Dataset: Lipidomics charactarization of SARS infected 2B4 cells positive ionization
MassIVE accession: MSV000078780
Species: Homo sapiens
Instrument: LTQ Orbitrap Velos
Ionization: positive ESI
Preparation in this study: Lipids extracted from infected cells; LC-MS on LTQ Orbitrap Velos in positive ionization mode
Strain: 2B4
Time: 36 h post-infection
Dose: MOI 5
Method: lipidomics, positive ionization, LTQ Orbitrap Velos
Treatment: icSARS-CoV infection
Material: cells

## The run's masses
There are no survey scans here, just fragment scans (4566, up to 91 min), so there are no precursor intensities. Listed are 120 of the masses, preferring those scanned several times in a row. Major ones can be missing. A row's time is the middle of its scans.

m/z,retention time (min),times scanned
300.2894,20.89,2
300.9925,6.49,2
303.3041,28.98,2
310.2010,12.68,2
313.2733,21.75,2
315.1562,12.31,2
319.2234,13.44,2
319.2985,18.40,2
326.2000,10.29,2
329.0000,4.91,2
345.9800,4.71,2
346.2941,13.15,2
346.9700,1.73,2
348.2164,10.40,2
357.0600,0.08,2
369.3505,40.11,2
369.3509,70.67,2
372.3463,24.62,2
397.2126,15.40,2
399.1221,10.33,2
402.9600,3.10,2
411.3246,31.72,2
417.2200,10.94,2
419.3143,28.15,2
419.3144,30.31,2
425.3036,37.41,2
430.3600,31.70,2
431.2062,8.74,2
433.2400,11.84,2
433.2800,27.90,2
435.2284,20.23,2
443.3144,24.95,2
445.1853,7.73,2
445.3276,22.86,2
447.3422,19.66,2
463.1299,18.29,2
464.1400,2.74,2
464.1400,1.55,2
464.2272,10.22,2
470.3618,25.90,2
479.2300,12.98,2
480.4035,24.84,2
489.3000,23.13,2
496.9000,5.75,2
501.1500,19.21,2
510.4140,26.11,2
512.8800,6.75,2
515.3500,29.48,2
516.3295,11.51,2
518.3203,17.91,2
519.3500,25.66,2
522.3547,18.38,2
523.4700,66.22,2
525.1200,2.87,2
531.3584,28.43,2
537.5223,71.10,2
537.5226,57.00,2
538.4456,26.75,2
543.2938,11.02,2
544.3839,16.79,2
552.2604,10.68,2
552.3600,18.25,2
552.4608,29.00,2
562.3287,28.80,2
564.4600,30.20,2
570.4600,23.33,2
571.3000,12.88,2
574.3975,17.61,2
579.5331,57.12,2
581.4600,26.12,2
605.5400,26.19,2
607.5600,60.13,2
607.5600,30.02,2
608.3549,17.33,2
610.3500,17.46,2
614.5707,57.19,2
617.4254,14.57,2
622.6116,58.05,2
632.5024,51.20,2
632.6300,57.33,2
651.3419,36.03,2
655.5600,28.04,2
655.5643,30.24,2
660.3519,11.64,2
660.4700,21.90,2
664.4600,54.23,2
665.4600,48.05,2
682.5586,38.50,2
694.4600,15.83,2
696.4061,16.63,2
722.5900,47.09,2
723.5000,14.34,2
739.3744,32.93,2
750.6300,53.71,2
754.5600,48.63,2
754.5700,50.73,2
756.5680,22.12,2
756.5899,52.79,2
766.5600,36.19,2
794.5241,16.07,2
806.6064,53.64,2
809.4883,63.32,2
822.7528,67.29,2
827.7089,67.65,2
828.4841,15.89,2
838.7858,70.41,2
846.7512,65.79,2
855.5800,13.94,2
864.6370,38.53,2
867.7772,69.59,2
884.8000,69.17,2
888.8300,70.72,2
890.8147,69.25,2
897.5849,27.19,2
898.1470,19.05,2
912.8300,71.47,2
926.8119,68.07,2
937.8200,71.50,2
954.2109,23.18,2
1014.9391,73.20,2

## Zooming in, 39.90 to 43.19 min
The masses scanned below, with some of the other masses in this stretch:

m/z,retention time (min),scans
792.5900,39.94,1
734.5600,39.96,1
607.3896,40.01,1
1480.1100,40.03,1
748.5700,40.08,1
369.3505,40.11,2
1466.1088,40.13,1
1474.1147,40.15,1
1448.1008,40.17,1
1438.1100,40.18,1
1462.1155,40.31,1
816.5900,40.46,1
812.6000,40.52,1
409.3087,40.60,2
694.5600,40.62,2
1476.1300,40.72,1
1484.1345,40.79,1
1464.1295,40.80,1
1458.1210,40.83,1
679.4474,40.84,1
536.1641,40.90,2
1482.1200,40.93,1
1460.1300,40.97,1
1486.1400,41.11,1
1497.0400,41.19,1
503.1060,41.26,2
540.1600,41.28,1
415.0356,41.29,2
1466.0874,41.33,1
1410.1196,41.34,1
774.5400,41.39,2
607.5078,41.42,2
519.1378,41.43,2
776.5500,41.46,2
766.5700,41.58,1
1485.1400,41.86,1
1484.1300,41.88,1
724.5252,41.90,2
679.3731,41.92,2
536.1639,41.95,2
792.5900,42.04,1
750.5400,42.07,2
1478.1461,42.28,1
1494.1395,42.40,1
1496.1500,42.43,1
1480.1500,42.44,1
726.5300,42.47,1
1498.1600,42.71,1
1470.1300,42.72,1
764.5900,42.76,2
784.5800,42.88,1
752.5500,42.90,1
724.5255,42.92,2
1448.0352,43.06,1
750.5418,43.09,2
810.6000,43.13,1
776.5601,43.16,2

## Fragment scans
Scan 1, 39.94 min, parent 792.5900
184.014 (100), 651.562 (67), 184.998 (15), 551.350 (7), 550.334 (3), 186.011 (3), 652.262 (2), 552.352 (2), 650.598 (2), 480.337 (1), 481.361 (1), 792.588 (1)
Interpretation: Tentative composition C46H83NO7P+. This scan alone may not settle the call. (p = 0.67).
Assigned peaks:
551.350 C31H52O6P+
792.588 precursor

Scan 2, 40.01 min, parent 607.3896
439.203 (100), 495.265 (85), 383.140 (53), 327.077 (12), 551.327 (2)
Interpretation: Ion C38H56O4P+, likely [M+H]+ of C38H55O4P; structure open. (p = 0.86).
Assigned peaks:
327.077 C18H16O4P+
383.140 C22H24O4P+
439.203 C26H32O4P+
495.265 C30H40O4P+
Ranked candidates for C38H55O4P [M+H]+:
CC(C)(C)c1ccc(OP(=O)(Oc2ccc(C(C)(C)C)cc2C(C)(C)C)Oc2ccc(C(C)(C)C)cc2C(C)(C)C)cc1 (in silico) 16%
(2-tert-butylphenyl) bis(2,4-ditert-butylphenyl) phosphate, CC(C)(C)c1ccc(OP(=O)(Oc2ccccc2C(C)(C)C)Oc2ccc(C(C)(C)C)cc2C(C)(C)C)c(C(C)(C)C)c1 4%
other 80%

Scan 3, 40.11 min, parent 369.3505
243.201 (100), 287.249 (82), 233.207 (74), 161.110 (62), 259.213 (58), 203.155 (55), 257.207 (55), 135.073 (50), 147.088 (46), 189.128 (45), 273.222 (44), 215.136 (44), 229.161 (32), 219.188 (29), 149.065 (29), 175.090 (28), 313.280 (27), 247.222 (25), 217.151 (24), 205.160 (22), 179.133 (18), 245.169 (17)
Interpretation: Tentative composition C27H45+. This scan alone may not settle the call. Some main peaks are unassigned, so the spectrum may be mixed.

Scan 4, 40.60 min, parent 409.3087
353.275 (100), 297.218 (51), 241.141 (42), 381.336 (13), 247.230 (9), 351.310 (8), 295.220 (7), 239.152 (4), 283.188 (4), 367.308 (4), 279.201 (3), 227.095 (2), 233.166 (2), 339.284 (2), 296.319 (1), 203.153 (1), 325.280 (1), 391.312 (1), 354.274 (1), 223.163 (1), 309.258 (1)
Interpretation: Tentative composition C28H41O2+. This scan alone may not settle the call. Some main peaks are unassigned, so the spectrum may be mixed.

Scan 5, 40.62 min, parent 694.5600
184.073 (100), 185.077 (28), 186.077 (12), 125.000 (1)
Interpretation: Likely the lipid PC O-30:0 (C38H78NO7P, [M+H]+). The selected precursor is its M+2 isotope peak. (p = 0.73)

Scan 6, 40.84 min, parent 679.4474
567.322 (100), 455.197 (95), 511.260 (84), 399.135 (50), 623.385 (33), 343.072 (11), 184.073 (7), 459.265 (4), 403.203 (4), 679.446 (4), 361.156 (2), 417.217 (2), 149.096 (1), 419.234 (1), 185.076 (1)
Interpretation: Ion C42H64O5P+, likely [M+H]+ of C42H63O5P; structure open. (p = 0.81). Likely class: Organic phosphoric acids and derivatives.
Assigned peaks:
343.072 C18H16O5P+
399.135 C22H24O5P+
455.197 C26H32O5P+
459.265 C27H40O4P+
511.260 C30H40O5P+
567.322 C34H48O5P+
623.385 C38H56O5P+
679.446 precursor

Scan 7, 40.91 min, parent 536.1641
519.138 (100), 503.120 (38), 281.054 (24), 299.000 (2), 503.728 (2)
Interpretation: Reads as siloxane background ion. This scan alone may not settle the call. (p = 0.93)

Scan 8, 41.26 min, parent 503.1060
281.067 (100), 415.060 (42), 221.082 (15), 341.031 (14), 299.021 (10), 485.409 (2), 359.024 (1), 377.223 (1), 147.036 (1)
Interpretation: Reads as siloxane background ion. This scan alone may not settle the call. (p = 0.93)

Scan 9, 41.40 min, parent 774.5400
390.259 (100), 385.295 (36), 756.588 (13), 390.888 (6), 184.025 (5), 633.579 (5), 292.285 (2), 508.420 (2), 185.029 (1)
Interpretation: Ion formula C45H77NO7P+; adduct and structure open. This scan alone may not settle the call.

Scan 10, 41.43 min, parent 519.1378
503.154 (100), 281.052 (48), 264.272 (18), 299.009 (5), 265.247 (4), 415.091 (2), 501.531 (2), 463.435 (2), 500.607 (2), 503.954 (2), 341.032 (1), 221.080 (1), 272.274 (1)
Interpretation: Reads as siloxane background ion. (p = 0.95)

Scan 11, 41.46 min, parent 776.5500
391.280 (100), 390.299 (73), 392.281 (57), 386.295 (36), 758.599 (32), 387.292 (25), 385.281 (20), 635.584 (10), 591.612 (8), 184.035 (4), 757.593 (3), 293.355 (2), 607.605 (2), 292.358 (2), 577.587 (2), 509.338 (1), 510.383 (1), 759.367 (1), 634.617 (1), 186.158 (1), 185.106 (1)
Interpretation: Tentative composition C45H77NO7P+. The selected precursor is its M+2 isotope peak. (p = 0.55)

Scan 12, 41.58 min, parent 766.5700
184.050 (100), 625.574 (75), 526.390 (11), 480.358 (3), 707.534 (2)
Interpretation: Tentative composition C44H81NO7P+. This scan alone may not settle the call.

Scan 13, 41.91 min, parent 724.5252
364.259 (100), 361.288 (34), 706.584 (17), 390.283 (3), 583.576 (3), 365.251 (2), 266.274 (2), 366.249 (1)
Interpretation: Tentative composition C41H75NO7P+. (p = 0.60).
Assigned peaks:
364.259 C18H39NO4P+

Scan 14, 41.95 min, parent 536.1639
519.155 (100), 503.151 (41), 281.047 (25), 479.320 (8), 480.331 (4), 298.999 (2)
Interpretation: Reads as siloxane background ion. This scan alone may not settle the call. (p = 0.93)

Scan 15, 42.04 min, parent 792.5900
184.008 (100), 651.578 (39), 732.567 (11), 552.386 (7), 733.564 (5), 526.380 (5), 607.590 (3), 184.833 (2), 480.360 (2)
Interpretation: Tentative composition C46H83NO7P+. This scan alone may not settle the call.

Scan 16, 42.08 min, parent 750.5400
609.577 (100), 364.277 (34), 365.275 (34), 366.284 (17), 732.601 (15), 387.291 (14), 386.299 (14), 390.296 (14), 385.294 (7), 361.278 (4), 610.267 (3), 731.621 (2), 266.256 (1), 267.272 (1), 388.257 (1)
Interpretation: Ion formula C43H77NO7P+; adduct and structure open. This scan alone may not settle the call.

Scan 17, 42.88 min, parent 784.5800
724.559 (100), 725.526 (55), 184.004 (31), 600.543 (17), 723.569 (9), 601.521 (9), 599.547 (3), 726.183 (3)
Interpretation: Tentatively the lipid PC 34:0 (C42H84NO8P, [M+Na]+). (p = 0.56).
Assigned peaks:
601.521 C39H69O4+
723.569 C41H81NaO6P+
724.559 C40H80NNaO6P+

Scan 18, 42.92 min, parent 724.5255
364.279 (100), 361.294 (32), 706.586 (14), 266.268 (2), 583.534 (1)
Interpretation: Tentative composition C41H75NO7P+. This scan alone may not settle the call.

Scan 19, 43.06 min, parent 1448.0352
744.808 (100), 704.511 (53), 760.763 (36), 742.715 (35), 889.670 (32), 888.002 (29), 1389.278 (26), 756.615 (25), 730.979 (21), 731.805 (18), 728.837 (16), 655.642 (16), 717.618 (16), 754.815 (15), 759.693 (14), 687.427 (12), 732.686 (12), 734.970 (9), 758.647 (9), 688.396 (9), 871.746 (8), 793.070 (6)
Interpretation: Tentative composition C82H149N2O14P2+. Another ion of the same compound would help confirm this. Some main peaks are unassigned, so the spectrum may be mixed.

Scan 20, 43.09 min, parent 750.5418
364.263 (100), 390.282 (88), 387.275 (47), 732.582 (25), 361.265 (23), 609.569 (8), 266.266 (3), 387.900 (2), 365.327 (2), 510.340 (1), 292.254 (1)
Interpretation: Ion formula C43H77NO7P+; adduct and structure open.

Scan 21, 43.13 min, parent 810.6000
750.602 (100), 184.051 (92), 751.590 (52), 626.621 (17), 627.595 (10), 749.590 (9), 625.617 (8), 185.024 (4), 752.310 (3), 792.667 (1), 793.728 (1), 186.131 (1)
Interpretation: Tentative composition C46H85NO8P+. (p = 0.67).
Assigned peaks:
626.621 C43H80NO+
751.590 C44H82NO6P+•

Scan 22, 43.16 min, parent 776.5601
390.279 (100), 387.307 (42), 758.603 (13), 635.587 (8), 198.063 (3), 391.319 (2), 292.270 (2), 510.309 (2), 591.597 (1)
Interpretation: Ion formula C45H79NO7P+; adduct and structure open. This scan alone may not settle the call. (p = 0.98).
Assigned peaks:
390.279 C27H36NO+

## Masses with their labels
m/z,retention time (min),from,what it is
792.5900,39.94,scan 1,tentatively C46H83NO7P+
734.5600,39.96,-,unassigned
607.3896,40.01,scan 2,probably C38H55O4P [M+H]+
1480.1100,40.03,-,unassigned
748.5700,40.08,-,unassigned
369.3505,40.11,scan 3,tentatively C27H45+ (the spectrum may be mixed)
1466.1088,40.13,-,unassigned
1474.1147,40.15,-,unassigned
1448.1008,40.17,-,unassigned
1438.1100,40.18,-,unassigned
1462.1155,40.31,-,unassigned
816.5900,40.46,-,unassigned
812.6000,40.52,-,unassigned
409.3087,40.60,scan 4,tentatively C28H41O2+ (the spectrum may be mixed)
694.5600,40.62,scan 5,perhaps an isotope peak of C38H79NO7P+
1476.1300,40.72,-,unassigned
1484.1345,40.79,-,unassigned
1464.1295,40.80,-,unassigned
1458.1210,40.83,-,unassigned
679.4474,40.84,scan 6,probably C42H63O5P [M+H]+
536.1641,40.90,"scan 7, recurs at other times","probably a siloxane background ion (perhaps background, or a peak's tail)"
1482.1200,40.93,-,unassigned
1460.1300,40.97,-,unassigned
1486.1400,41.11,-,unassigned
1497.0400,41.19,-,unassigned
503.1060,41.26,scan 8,probably a siloxane background ion
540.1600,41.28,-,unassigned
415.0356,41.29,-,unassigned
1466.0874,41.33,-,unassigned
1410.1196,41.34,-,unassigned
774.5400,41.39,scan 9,probably C45H77NO7P+
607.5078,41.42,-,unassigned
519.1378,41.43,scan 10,probably a siloxane background ion
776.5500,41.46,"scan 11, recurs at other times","perhaps an isotope peak of C45H77NO7P+ (perhaps background, or a peak's tail)"
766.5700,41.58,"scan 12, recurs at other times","tentatively C44H81NO7P+ (perhaps background, or a peak's tail)"
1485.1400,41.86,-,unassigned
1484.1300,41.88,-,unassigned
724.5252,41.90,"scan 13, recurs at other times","tentatively C41H75NO7P+ (perhaps background, or a peak's tail)"
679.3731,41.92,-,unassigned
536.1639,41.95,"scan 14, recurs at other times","probably a siloxane background ion (perhaps background, or a peak's tail)"
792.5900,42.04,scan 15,tentatively C46H83NO7P+
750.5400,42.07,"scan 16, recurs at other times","probably C43H77NO7P+ (perhaps background, or a peak's tail)"
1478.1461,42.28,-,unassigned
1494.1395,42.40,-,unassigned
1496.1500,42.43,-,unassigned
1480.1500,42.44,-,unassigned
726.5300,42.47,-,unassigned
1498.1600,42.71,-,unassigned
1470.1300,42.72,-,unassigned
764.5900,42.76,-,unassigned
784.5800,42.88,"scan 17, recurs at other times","tentatively PC 34:0, C42H84NO8P [M+Na]+ (perhaps background, or a peak's tail)"
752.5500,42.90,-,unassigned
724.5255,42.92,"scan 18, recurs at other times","tentatively C41H75NO7P+ (perhaps background, or a peak's tail)"
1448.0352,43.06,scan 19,tentatively C82H149N2O14P2+ (the spectrum may be mixed)
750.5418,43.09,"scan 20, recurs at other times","probably C43H77NO7P+ (perhaps background, or a peak's tail)"
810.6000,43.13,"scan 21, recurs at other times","tentatively C46H85NO8P+ (perhaps background, or a peak's tail)"
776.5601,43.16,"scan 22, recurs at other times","probably C45H79NO7P+ (perhaps background, or a peak's tail)"